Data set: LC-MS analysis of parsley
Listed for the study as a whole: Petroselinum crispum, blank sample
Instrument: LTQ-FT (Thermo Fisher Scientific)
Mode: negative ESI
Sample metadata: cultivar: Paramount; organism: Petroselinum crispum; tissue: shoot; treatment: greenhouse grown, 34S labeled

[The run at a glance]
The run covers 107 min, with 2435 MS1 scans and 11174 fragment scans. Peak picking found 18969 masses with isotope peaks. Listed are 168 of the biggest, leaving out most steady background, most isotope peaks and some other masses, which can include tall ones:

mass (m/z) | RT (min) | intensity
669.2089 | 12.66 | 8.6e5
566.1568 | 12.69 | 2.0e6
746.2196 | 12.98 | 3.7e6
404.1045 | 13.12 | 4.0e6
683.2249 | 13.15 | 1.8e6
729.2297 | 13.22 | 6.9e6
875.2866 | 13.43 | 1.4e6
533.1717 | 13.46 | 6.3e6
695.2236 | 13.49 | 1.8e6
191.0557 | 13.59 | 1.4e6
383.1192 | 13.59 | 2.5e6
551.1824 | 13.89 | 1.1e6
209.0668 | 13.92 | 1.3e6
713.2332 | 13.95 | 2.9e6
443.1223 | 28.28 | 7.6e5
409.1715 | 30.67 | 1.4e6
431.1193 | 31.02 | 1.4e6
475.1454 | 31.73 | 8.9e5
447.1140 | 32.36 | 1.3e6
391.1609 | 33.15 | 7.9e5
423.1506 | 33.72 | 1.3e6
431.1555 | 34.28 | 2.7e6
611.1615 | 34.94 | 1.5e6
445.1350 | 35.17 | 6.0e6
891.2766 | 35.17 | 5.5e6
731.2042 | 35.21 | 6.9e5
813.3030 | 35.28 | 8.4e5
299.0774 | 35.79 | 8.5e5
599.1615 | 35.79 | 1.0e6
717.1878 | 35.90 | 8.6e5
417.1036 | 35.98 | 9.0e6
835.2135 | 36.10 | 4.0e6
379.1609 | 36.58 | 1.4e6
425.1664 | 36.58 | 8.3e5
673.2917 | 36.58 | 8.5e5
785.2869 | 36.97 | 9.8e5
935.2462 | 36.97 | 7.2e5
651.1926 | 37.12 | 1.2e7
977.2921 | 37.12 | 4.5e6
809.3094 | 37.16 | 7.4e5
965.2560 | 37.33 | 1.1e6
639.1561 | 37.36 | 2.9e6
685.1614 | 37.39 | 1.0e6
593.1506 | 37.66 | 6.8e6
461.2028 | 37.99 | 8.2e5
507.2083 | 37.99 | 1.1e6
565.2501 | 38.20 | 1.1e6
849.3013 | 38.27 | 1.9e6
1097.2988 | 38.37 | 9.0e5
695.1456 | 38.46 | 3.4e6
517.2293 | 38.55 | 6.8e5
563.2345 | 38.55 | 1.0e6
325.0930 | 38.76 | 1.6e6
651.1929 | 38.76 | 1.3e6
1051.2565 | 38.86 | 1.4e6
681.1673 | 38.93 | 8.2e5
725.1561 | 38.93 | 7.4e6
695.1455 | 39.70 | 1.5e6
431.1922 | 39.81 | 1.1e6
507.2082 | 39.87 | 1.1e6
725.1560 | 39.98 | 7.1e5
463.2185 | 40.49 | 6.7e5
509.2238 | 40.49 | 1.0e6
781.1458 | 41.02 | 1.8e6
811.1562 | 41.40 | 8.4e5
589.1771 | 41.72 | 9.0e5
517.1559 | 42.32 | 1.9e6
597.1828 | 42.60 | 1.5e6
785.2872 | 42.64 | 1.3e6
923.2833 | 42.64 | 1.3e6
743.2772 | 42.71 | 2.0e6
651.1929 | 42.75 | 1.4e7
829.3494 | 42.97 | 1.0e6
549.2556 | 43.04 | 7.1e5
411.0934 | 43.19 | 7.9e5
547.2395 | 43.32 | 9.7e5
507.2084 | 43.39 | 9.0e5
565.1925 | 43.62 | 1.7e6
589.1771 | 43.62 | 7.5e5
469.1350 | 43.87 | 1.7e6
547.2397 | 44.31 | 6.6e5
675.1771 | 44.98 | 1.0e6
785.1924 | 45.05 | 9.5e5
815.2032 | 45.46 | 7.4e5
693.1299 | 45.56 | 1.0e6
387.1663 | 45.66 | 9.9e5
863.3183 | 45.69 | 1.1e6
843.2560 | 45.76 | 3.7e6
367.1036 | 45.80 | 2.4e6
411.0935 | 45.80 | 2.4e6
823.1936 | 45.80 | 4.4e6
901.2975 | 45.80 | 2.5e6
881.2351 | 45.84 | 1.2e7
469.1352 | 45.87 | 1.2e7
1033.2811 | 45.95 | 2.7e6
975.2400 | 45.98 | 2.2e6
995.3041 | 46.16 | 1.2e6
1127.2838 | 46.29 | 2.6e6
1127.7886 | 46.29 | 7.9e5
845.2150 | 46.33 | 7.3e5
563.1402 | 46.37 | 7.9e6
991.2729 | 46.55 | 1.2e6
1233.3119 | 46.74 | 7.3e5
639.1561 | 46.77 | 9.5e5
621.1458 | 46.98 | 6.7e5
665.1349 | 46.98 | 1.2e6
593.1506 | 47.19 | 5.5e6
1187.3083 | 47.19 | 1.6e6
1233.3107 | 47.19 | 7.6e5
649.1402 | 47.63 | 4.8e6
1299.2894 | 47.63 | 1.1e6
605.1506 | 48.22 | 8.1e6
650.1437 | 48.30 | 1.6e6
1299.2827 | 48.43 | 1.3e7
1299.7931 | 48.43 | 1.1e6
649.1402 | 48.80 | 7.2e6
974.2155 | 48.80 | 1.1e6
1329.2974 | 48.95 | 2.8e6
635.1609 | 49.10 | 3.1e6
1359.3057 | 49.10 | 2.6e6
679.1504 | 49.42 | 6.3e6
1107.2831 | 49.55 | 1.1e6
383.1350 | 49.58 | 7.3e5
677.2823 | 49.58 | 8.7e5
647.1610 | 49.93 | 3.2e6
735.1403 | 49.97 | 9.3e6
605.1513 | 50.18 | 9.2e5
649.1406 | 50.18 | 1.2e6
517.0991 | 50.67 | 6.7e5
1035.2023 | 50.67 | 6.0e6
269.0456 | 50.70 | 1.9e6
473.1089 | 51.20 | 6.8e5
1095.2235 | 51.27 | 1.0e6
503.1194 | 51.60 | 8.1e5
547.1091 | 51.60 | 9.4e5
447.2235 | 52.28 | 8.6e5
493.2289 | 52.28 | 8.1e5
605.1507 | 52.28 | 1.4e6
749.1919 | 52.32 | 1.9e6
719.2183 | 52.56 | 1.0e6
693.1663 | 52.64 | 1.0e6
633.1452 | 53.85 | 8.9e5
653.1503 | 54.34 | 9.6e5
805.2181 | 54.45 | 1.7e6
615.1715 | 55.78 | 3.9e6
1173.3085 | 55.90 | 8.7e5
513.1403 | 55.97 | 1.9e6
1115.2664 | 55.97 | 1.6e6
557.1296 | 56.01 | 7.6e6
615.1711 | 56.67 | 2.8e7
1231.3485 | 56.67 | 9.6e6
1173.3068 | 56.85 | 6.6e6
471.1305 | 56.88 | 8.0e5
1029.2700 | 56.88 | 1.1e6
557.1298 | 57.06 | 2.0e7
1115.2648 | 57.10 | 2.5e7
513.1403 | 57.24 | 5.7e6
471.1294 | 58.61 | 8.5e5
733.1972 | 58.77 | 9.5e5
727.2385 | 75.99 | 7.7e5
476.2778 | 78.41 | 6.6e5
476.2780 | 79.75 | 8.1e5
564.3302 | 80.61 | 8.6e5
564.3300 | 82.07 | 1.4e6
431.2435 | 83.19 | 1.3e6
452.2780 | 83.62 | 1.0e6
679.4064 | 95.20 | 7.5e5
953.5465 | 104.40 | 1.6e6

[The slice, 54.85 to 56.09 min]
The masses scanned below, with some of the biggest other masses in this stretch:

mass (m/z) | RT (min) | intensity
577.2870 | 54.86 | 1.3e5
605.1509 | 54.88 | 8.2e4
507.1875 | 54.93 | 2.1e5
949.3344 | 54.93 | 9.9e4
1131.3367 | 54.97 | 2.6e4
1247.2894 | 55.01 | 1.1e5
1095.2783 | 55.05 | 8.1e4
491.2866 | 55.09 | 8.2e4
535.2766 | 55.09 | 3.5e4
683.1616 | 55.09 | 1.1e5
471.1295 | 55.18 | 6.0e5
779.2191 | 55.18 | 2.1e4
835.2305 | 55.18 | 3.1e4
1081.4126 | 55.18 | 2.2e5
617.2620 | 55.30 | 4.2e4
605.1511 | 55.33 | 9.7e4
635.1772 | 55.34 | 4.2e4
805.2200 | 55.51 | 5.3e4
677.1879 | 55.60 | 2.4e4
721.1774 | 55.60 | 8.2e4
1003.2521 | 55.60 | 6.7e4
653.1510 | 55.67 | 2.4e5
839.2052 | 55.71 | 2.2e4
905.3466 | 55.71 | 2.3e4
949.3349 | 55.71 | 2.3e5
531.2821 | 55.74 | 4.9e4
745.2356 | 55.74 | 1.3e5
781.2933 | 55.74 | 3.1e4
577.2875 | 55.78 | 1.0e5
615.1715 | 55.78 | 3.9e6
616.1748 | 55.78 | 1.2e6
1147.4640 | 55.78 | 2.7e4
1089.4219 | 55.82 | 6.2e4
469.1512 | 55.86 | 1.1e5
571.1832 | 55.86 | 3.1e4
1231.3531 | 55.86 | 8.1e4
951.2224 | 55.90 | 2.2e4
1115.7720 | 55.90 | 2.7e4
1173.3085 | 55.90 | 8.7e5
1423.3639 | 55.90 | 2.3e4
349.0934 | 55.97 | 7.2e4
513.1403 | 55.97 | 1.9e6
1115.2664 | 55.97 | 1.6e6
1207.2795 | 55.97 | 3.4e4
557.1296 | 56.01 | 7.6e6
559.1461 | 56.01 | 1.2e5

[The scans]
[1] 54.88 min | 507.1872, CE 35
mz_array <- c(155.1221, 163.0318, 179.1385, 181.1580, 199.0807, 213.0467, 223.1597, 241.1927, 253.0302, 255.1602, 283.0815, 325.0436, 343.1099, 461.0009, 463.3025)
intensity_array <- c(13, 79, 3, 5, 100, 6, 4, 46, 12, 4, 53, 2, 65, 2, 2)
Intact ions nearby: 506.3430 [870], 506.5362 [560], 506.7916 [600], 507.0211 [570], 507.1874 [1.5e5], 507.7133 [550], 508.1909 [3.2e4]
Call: The ion is C25H31O11-. This scan alone may not settle the call. Some main peaks are unassigned, so the spectrum may be mixed.

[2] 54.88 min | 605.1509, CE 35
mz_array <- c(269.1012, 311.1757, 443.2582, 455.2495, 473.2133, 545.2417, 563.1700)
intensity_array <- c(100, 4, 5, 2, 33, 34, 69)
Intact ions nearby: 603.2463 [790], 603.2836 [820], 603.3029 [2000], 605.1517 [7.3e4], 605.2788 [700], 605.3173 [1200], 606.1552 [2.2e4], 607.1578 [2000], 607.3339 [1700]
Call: The ion is C28H29O15-. This scan alone may not settle the call. Some main peaks are unassigned, so the spectrum may be mixed.

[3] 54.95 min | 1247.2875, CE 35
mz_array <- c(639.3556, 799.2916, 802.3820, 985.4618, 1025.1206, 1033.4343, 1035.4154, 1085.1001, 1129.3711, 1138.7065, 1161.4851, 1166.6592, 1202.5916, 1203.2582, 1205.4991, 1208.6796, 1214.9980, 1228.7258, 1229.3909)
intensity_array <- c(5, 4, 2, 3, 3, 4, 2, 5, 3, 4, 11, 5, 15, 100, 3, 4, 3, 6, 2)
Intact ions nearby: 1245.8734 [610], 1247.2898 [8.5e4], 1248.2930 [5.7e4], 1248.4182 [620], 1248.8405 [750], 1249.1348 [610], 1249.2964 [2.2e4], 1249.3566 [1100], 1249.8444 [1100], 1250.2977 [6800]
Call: Likely formula C31H28O14 ([2M-H]-, ion C62H55O28-). Another ion of the same compound would help confirm this. Confidence 0.92.
Peak assignments: 1203.2582 C60H51O27- (C2H4O lost)

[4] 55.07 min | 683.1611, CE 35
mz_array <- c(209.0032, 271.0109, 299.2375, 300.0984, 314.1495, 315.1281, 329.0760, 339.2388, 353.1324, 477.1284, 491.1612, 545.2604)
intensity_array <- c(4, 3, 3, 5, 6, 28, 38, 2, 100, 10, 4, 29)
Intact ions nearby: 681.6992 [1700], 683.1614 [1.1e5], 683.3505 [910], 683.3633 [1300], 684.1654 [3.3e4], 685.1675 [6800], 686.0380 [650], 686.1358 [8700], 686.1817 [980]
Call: Best ion formula, uncertain: C33H31O16-. This scan alone may not settle the call. Confidence 0.86.
Peak assignments: 353.1324 C28H17-

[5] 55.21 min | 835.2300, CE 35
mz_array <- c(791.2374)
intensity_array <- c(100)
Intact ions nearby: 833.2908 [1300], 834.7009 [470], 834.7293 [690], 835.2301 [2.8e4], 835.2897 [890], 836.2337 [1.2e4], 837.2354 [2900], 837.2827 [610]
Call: Best ion formula, uncertain: C38H43O21-. Confidence 0.54.
Peak assignments: 791.2374 C37H43O19- (CO2 lost)

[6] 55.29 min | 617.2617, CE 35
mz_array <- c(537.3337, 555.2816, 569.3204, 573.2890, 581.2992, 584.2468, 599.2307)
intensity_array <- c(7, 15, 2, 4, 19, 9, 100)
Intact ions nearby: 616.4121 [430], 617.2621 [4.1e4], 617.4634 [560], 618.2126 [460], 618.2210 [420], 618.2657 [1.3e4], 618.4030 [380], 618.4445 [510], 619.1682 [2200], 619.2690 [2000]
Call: No annotation.

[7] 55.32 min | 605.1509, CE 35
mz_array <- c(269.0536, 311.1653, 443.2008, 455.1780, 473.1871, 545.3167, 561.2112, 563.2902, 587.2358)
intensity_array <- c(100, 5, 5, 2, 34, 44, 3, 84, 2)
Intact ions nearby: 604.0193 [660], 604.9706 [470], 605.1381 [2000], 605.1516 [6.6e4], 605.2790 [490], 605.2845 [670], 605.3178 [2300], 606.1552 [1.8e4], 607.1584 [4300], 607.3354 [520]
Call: The ion is C28H29O15-. This scan alone may not settle the call. Some main peaks are unassigned, so the spectrum may be mixed.

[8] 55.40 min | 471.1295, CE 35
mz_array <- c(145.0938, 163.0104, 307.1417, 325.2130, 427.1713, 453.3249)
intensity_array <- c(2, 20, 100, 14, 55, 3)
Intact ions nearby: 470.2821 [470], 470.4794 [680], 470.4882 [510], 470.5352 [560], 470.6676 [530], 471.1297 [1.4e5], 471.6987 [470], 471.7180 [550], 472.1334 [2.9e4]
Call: The ion is C24H23O10-. This scan alone may not settle the call. Some main peaks are unassigned, so the spectrum may be mixed.

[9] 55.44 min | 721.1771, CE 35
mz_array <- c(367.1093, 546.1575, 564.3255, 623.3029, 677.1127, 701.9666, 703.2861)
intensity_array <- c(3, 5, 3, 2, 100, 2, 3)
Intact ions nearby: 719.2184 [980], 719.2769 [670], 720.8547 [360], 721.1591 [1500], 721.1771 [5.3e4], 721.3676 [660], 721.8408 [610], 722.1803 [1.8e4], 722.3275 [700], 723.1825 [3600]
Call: Candidate ion formulas, none certain: C36H33O16-, score 0.78. The first would be C36H34O16 as [M-H]-.

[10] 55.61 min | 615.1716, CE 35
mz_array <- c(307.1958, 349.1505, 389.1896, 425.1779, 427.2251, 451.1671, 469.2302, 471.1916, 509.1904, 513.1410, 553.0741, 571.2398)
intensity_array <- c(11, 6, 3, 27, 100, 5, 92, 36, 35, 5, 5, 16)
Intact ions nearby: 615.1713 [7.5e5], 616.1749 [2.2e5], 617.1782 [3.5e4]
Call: The ion is C30H31O14-. This scan alone may not settle the call. Some main peaks are unassigned, so the spectrum may be mixed.

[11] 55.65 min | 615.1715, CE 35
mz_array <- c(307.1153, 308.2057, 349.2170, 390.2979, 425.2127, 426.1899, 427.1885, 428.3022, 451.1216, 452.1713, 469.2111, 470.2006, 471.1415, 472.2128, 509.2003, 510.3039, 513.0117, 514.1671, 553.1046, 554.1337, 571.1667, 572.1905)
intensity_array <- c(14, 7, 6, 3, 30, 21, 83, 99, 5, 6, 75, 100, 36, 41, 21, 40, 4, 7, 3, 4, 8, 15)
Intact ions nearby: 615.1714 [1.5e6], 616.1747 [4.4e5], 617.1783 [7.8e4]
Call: The ion is C30H31O14-. This scan alone may not settle the call. Some main peaks are unassigned, so the spectrum may be mixed.

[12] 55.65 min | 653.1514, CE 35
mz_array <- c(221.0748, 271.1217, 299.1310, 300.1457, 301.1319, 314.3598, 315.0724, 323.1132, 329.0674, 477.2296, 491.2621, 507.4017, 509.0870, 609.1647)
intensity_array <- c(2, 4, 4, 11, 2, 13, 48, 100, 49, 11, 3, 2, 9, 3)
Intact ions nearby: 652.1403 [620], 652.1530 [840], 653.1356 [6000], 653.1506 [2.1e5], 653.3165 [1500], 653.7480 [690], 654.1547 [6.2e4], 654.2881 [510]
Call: The ion is C32H29O15-. This scan alone may not settle the call. Confidence 0.94.
Peak assignments: 315.0724 C13H15O9-; 323.1132 C16H19O7-; 329.0674 C17H13O7-; 509.0870 C29H17O9-
Ranked candidates for C32H30O15 [M-H]-: COc1cc(-c2cc(=O)c3c(O)c(OC)c(OC4OC(COC(=O)C=Cc5ccc(O)c(O)c5)C(O)C(O)C4O)cc3o2)ccc1O, p=0.09; isorhamnetin 3-O-(6"-O-feruloyl)-glucoside, COc1cc(C=CC(=O)OCC2OC(Oc3c(-c4ccc(O)c(OC)c4)oc4cc(O)cc(O)c4c3=O)C(O)C(O)C2O)ccc1O, p=0.08; COc1cc(C=CC(=O)OCC2OC(Oc3cc(O)c4c(=O)c(O)c(-c5ccc(O)c(OC)c5)oc4c3)C(O)C(O)C2O)ccc1O, p=0.07; other, p=0.76

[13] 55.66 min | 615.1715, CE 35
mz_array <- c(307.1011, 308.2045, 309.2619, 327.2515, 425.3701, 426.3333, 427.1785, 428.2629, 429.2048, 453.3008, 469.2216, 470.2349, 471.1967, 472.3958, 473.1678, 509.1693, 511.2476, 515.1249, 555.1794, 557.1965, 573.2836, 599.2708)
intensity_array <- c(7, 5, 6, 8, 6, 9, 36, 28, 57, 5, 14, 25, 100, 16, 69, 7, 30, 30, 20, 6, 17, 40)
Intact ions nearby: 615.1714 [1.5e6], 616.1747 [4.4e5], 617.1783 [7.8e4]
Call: The ion is C30H31O14-. This scan alone may not settle the call. Some main peaks are unassigned, so the spectrum may be mixed.

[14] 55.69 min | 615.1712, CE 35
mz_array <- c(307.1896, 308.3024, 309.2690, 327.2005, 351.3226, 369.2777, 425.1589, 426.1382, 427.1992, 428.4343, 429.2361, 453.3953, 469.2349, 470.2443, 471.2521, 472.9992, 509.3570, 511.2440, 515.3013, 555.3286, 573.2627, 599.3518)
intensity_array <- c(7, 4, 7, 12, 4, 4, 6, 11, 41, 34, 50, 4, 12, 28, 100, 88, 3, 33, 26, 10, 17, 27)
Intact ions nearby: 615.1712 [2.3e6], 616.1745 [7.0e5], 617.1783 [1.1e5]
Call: The ion is C30H31O14-. This scan alone may not settle the call. Some main peaks are unassigned, so the spectrum may be mixed.

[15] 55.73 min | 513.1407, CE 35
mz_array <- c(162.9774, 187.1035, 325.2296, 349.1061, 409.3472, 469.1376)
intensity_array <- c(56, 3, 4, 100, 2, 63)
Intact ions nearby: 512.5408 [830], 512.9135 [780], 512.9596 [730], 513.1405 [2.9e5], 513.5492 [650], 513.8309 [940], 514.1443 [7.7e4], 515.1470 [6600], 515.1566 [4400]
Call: The ion is C26H25O11-. This scan alone may not settle the call. Some main peaks are unassigned, so the spectrum may be mixed.

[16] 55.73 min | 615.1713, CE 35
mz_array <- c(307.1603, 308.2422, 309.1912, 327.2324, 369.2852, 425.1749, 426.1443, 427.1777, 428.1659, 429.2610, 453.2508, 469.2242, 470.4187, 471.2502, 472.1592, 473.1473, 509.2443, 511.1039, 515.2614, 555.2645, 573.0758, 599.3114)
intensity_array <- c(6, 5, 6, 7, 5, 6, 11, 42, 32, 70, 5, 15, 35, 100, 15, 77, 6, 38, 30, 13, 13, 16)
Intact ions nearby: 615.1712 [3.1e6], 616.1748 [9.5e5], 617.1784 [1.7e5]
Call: The ion is C30H31O14-. This scan alone may not settle the call. Some main peaks are unassigned, so the spectrum may be mixed.

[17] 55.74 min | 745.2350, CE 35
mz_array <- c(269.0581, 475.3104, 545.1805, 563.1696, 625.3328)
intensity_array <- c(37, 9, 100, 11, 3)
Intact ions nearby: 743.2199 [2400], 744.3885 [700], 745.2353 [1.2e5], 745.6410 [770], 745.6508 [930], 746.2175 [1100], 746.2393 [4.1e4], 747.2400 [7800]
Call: Candidate ion formulas, none certain: C28H47N2O17P2-, score 0.39.

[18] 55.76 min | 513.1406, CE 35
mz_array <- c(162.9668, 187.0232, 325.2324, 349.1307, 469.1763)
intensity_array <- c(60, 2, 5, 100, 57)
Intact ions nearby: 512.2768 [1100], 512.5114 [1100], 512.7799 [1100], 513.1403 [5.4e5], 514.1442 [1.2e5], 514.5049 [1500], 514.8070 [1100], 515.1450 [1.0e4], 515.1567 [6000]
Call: The ion is C26H25O11-. This scan alone may not settle the call. Some main peaks are unassigned, so the spectrum may be mixed.

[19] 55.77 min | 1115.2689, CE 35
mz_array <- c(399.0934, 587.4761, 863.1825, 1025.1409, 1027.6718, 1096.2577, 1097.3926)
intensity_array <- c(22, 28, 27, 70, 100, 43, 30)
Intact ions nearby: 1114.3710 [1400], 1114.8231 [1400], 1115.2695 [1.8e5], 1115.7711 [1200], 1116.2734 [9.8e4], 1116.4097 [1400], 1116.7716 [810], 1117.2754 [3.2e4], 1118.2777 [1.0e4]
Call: Best ion formula, uncertain: C54H51O26-. Another ion of the same compound would help confirm this. Some main peaks are unassigned, so the spectrum may be mixed.

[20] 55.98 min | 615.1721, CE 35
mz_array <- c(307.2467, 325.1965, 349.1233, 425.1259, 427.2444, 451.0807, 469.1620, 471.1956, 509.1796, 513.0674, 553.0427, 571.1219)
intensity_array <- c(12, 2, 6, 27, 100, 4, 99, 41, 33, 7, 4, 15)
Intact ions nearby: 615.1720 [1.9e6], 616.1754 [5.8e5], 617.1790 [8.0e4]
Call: The ion is C30H31O14-. This scan alone may not settle the call. Some main peaks are unassigned, so the spectrum may be mixed.

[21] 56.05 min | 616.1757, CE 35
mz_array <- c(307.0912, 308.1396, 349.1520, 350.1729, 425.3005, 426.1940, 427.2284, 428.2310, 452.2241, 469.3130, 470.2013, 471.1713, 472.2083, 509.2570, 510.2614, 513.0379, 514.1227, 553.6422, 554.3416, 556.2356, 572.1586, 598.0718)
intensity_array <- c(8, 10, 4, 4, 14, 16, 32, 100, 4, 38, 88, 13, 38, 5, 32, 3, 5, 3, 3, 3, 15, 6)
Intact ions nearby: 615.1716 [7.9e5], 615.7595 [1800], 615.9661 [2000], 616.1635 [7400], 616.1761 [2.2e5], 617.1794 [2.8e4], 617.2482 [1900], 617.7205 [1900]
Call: Best ion formula, uncertain: C30H31O14-. The selected precursor is its M+1 isotope peak.

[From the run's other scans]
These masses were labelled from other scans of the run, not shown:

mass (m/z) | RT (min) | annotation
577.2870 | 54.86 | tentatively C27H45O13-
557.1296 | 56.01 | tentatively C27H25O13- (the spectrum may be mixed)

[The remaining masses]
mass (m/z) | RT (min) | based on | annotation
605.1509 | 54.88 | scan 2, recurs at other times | probably C28H29O15- (the spectrum may be mixed) (perhaps background, or a peak's tail)
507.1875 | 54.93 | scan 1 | probably C25H31O11- (the spectrum may be mixed)
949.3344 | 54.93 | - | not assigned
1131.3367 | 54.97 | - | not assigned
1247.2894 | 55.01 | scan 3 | probably C31H28O14 [2M-H]-
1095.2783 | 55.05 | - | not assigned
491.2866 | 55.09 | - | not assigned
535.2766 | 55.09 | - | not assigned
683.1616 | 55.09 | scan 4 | tentatively C33H31O16-
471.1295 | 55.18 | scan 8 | probably C24H23O10- (the spectrum may be mixed)
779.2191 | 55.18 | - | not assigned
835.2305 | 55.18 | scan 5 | tentatively C38H43O21-
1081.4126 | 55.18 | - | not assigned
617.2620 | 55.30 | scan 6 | not assigned
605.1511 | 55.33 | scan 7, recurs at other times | probably C28H29O15- (the spectrum may be mixed) (perhaps background, or a peak's tail)
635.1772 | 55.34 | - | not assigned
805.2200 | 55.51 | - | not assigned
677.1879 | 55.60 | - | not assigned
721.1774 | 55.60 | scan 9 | not assigned
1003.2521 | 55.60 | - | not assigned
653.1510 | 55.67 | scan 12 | probably C32H29O15-
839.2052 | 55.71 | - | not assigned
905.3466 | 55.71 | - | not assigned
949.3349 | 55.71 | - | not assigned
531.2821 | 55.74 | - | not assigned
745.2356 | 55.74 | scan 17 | not assigned
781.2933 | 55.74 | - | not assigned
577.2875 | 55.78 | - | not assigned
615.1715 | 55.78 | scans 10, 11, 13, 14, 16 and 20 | probably C30H31O14- (the spectrum may be mixed)
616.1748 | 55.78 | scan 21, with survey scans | probably an isotope peak of 615.1715
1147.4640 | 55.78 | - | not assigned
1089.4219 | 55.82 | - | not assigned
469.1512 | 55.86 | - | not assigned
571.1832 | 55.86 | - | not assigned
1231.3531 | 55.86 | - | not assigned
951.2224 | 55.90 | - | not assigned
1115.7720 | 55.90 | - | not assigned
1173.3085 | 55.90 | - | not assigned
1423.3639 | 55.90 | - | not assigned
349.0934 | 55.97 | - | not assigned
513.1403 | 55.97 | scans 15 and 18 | probably C26H25O11- (the spectrum may be mixed)
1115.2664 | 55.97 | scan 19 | tentatively C54H51O26- (the spectrum may be mixed)
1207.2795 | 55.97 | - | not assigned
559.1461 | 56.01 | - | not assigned